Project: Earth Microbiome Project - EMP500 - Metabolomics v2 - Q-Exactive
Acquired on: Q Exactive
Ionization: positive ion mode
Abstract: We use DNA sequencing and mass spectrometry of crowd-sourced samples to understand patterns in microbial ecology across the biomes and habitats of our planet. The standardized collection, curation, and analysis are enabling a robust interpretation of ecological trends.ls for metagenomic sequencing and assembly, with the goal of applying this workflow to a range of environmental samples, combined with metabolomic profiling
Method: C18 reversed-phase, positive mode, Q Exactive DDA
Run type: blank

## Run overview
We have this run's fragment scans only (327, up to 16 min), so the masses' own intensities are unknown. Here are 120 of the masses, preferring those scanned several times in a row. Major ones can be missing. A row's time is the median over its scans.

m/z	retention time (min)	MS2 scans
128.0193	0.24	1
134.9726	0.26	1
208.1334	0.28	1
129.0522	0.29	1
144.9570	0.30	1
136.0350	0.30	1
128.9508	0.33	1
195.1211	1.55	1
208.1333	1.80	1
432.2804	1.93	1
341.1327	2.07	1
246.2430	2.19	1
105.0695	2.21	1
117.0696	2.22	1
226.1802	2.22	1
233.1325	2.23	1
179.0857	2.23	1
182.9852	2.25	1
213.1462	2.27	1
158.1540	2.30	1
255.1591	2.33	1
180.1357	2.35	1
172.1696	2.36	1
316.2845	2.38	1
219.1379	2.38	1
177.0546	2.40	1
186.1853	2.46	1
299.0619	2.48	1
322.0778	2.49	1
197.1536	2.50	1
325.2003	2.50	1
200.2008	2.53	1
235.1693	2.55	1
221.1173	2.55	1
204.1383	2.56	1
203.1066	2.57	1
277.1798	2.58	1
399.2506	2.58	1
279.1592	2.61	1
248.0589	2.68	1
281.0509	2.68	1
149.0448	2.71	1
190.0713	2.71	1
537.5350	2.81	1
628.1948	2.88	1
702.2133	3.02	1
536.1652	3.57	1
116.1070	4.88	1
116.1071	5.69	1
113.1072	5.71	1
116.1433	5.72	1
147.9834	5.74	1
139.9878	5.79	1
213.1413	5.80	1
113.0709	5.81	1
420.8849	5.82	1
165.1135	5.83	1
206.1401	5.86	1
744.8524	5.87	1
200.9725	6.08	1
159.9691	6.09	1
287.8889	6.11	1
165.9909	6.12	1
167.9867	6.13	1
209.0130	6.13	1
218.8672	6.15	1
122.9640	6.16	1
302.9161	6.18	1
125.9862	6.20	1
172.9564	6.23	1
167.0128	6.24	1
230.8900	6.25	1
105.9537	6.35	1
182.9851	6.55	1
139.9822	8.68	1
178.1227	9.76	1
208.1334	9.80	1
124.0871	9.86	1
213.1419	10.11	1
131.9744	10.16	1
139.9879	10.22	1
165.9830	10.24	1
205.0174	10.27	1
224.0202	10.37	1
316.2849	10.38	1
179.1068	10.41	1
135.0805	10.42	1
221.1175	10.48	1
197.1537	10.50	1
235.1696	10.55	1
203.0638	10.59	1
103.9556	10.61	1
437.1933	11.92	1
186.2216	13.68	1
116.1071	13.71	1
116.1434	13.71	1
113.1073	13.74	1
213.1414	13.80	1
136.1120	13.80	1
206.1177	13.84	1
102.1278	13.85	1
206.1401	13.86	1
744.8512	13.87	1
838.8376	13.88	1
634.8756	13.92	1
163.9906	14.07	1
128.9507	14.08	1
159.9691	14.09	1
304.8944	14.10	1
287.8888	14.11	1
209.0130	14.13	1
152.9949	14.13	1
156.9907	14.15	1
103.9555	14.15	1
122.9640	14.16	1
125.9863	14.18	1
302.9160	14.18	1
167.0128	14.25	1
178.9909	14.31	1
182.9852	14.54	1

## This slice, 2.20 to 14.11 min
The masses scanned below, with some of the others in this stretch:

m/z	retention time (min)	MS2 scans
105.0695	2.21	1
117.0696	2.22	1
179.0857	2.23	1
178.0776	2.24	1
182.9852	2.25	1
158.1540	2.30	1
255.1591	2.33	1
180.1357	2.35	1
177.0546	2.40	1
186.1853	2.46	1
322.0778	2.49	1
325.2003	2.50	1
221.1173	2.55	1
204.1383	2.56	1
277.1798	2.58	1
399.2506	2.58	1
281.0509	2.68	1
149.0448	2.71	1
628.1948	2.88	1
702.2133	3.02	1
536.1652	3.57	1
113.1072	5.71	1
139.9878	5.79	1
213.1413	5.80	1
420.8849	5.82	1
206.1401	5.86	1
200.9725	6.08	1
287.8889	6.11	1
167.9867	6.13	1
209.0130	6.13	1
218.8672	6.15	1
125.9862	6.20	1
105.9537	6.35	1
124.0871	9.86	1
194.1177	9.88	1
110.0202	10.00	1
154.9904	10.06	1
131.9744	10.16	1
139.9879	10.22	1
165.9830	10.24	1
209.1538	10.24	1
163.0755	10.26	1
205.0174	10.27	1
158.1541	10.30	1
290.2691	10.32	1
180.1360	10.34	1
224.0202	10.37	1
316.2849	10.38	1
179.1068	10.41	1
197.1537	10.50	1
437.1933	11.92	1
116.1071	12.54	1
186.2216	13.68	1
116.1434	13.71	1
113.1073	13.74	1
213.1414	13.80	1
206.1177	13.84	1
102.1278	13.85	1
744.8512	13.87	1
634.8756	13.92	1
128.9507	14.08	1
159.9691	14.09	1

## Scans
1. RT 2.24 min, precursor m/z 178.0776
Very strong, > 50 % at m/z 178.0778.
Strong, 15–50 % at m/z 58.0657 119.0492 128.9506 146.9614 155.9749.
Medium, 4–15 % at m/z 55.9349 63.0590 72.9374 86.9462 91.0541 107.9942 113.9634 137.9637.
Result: Formula: undetermined. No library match.

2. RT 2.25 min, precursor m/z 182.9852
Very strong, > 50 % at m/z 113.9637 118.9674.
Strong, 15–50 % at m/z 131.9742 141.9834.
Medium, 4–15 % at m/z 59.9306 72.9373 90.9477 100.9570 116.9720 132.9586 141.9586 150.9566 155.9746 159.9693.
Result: Likely inorganic or metal-containing ion.

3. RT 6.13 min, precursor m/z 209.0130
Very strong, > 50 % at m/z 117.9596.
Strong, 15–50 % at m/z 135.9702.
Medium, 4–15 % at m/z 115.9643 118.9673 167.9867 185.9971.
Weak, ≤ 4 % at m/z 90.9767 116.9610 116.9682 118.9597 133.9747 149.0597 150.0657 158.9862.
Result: Likely inorganic or metal-containing ion.

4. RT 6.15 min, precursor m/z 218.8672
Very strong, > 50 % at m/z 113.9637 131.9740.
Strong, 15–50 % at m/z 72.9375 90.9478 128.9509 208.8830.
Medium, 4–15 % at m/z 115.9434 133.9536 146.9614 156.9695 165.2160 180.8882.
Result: Likely inorganic or metal-containing ion.

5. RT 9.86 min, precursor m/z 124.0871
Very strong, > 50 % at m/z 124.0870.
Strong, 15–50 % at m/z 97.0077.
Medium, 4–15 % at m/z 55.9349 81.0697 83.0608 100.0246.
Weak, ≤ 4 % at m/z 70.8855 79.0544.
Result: Best ion formula, uncertain: C6H10N3+. A better scan would help confirm this.

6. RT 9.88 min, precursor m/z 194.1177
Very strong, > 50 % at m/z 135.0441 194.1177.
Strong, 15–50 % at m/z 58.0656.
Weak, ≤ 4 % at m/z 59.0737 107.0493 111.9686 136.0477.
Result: [M]+ of C11H16NO2; a weak lead is (4-carboxyphenyl)methyl-trimethylazanium, C[N+](C)(C)Cc1ccc(C(=O)O)cc1 or something close to it.
Peak formulas, by exact mass: 194.1177 precursor | 135.0441 C8H7O2+ (loss of C3H9N) | 107.0493 C7H7O+ (loss of C4H9NO) | 58.0656 C3H8N+
Structure candidates for C11H16NO2 [M]+, most likely first: (4-carboxyphenyl)methyl-trimethylazanium, C[N+](C)(C)Cc1ccc(C(=O)O)cc1 (0.35) | (3-carboxyphenyl)methyl-trimethylazanium, C[N+](C)(C)Cc1cccc(C(=O)O)c1 (0.06) | other (0.59)

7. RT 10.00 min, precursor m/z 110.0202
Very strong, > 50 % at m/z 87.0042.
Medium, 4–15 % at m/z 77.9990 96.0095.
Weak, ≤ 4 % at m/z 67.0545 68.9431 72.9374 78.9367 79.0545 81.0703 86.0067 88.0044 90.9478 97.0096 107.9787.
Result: Likely inorganic or metal-containing ion. A better scan would help confirm this.

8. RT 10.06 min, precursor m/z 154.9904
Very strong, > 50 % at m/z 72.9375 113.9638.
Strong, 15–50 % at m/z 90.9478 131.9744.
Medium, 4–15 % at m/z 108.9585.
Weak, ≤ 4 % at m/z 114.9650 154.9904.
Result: Likely inorganic or metal-containing ion.

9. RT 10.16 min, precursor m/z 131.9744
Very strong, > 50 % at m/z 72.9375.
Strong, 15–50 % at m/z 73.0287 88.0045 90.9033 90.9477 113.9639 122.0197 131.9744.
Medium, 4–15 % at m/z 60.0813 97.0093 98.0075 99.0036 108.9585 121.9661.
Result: Probably not a sample metabolite as such: iron adduct ion, FeC2H6NO2+.

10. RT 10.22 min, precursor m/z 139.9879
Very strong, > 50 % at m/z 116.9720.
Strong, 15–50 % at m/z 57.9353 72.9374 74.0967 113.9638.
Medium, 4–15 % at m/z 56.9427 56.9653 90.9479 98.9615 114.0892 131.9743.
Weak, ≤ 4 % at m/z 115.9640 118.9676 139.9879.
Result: Likely inorganic or metal-containing ion.

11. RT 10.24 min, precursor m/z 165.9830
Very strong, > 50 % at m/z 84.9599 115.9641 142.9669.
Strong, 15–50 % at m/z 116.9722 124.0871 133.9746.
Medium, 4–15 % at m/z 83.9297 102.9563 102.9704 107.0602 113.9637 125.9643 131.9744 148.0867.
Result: Likely inorganic or metal-containing ion.

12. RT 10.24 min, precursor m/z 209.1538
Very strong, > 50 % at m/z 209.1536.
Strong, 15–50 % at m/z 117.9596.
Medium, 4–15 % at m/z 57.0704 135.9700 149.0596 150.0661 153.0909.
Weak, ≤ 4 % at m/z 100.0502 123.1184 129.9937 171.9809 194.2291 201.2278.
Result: Best ion formula, uncertain: C13H21O2+.

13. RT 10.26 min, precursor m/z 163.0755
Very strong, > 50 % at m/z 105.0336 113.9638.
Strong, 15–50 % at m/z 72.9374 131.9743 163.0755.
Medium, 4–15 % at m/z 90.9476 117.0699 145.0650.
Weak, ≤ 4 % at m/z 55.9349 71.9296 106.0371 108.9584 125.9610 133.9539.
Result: Composition C10H11O2+; not identified further. Some main peaks are unassigned, so the spectrum may be mixed.

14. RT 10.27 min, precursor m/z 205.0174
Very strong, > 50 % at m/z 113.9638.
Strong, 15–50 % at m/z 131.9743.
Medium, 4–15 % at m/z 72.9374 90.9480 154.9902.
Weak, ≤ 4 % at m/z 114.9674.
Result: Likely inorganic or metal-containing ion.

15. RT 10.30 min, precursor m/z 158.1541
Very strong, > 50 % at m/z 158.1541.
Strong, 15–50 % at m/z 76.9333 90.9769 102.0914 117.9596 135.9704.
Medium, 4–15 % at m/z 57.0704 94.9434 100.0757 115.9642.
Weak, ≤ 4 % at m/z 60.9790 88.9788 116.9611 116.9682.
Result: Likely formula C9H19NO ([M+H]+, ion C9H20NO+).

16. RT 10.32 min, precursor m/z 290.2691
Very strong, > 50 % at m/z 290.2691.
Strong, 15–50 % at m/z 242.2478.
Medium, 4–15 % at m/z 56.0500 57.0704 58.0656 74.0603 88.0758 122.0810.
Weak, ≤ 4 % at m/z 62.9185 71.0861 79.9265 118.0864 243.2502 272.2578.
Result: [M+H]+ of C16H35NO3; a weak lead is N,N-bis(2-hydroxyethyl)dodecan-1-amine oxide, CCCCCCCCCCCC[N+]([O-])(CCO)CCO or something close to it. Likely class: Organonitrogen compounds.
Peak formulas, by exact mass: 290.2691 precursor | 272.2578 C16H34NO2+ (loss of H2O) | 242.2478 C15H32NO+ (loss of CH4O2) | 122.0810 C4H12NO3+ | 118.0864 C5H12NO2+ | 88.0758 C4H10NO+ | 74.0603 C3H8NO+ | 71.0861 C5H11+ | 58.0656 C3H8N+ | 57.0704 C4H9+ | 56.0500 C3H6N+
Structure candidates for C16H35NO3 [M+H]+, most likely first: N,N-bis(2-hydroxyethyl)dodecan-1-amine oxide, CCCCCCCCCCCC[N+]([O-])(CCO)CCO (0.45) | other (0.55)

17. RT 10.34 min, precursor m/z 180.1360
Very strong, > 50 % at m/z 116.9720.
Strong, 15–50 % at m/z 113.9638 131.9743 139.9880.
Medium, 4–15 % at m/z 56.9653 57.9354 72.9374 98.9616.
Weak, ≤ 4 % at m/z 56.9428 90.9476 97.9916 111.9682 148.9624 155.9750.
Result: Comes out with scan 15, and together they fit one molecule, C9H19NO, as [M+H]+ there and [M+Na]+ here. From this scan alone: Likely inorganic or metal-containing ion.

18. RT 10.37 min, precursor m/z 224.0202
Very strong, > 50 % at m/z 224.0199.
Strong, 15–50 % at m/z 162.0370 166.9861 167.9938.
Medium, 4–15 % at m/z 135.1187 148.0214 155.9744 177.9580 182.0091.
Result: [M+H]+ of C10H9NOS2; best candidate, uncertain: 1-(1,3-benzothiazol-2-ylsulfanyl)propan-2-one, CC(=O)CSc1nc2ccccc2s1. Likely class: Benzothiazoles.
Peak formulas, by exact mass: 224.0199 precursor | 182.0091 C8H8NS2+ (loss of C2H2O) | 167.9938 C7H6NS2+ (loss of C3H4O) | 166.9861 C7H5NS2+• | 162.0370 C9H8NS+ (loss of CH2OS) | 148.0214 C8H6NS+ (loss of C2H4OS)
Structure candidates for C10H9NOS2 [M+H]+, most likely first: 1-(1,3-benzothiazol-2-ylsulfanyl)propan-2-one, CC(=O)CSc1nc2ccccc2s1 (0.56) | other (0.44)

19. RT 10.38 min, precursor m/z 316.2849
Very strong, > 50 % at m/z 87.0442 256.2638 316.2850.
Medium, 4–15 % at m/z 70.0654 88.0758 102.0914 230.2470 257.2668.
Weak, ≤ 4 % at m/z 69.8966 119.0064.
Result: [M+H]+ of C18H37NO3; a weak lead is 2-[dodecyl(2-hydroxyethyl)amino]ethyl acetate, CCCCCCCCCCCCN(CCO)CCOC(C)=O or something close to it.
Peak formulas, by exact mass: 316.2850 precursor | 256.2638 C16H34NO+ (loss of C2H4O2) | 230.2470 C14H32NO+ (loss of C4H6O2) | 102.0914 C5H12NO+ | 88.0758 C4H10NO+ | 87.0442 C4H7O2+ | 70.0654 C4H8N+
Structure candidates for C18H37NO3 [M+H]+, most likely first: 2-[dodecyl(2-hydroxyethyl)amino]ethyl acetate, CCCCCCCCCCCCN(CCO)CCOC(C)=O (0.35) | other (0.65)

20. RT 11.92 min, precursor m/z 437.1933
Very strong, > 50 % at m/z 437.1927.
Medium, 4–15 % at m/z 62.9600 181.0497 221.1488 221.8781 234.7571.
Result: Best ion formula, uncertain: C24H30NaO6+.

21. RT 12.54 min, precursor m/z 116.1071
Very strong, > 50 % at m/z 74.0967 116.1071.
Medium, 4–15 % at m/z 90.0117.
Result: Composition C6H14NO+; not identified further. Likely class: Carboxylic acids and derivatives. A better scan would help confirm this.
Peak formulas, by exact mass: 116.1071 precursor | 74.0967 C4H12N+ (loss of C2H2O)

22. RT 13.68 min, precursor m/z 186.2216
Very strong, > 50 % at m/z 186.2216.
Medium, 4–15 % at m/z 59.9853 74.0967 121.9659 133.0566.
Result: Composition C12H28N+; not identified further.

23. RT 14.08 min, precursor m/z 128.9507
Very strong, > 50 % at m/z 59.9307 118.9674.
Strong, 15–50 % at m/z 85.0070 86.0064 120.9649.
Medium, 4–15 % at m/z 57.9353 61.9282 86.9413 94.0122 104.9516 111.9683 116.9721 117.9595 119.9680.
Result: Likely inorganic or metal-containing ion.

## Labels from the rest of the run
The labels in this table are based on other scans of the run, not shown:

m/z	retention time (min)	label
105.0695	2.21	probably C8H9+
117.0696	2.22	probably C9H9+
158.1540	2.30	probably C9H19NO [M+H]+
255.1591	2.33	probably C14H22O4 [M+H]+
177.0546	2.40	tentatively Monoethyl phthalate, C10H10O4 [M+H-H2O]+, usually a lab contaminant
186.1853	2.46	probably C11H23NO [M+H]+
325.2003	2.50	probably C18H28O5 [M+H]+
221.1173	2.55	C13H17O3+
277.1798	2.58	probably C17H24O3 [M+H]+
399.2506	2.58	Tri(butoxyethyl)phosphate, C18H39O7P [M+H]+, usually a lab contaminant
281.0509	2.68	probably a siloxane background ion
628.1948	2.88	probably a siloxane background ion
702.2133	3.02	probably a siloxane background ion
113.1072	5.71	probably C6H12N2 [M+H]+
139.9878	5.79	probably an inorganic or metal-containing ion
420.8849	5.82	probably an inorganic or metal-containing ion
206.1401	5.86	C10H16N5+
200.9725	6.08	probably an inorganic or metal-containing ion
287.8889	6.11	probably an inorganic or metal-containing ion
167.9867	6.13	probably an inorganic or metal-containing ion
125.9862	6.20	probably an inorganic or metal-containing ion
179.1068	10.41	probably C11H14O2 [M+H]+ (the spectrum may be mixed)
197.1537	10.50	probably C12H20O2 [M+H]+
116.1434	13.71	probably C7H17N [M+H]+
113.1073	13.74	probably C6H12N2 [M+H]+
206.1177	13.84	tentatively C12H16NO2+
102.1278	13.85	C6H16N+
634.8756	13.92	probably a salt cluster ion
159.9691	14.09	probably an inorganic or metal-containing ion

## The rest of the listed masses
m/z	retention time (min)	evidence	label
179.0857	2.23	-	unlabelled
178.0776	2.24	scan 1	unlabelled
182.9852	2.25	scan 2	probably an inorganic or metal-containing ion
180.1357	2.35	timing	probably [M+Na]+ of the molecule that gives 158.1540 (C9H19NO)
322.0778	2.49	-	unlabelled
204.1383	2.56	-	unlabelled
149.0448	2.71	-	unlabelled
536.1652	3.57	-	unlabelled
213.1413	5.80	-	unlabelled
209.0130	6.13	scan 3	probably an inorganic or metal-containing ion
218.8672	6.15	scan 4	probably an inorganic or metal-containing ion
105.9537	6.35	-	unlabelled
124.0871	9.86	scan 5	tentatively C6H10N3+
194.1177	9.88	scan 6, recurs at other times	tentatively (4-carboxyphenyl)methyl-trimethylazanium or an isomer, C11H16NO2 [M]+, usually a lab contaminant (perhaps background, or a peak's tail)
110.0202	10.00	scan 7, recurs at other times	probably an inorganic or metal-containing ion (perhaps background, or a peak's tail)
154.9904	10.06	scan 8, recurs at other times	probably an inorganic or metal-containing ion (perhaps background, or a peak's tail)
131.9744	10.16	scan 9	probably an iron adduct ion
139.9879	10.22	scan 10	probably an inorganic or metal-containing ion
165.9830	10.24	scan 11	probably an inorganic or metal-containing ion
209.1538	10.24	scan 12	tentatively C13H21O2+
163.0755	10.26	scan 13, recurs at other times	probably C10H11O2+ (the spectrum may be mixed) (perhaps background, or a peak's tail)
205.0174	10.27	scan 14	probably an inorganic or metal-containing ion
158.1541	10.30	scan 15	probably C9H19NO [M+H]+
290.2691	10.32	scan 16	tentatively N,N-bis(2-hydroxyethyl)dodecan-1-amine oxide or an isomer, C16H35NO3 [M+H]+, usually a lab contaminant
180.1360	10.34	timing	probably [M+Na]+ of the molecule that gives 158.1541 (C9H19NO)
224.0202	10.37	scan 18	tentatively 1-(1,3-benzothiazol-2-ylsulfanyl)propan-2-one, C10H9NOS2 [M+H]+, usually a lab contaminant
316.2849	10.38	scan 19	tentatively 2-[dodecyl(2-hydroxyethyl)amino]ethyl acetate or an isomer, C18H37NO3 [M+H]+, usually a lab contaminant
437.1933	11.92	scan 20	tentatively C24H30NaO6+
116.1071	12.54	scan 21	probably C6H14NO+
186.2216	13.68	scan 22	probably C12H28N+
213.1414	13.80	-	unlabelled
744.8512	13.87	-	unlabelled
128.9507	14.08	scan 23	probably an inorganic or metal-containing ion

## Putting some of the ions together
- At 2.30 min, 2 masses probably come from one molecule, C9H19NO: 158.1540 [M+H]+ and 180.1357 [M+Na]+.
- At 10.30 min, 2 masses probably come from one molecule, C9H19NO: 158.1541 [M+H]+ and 180.1360 [M+Na]+.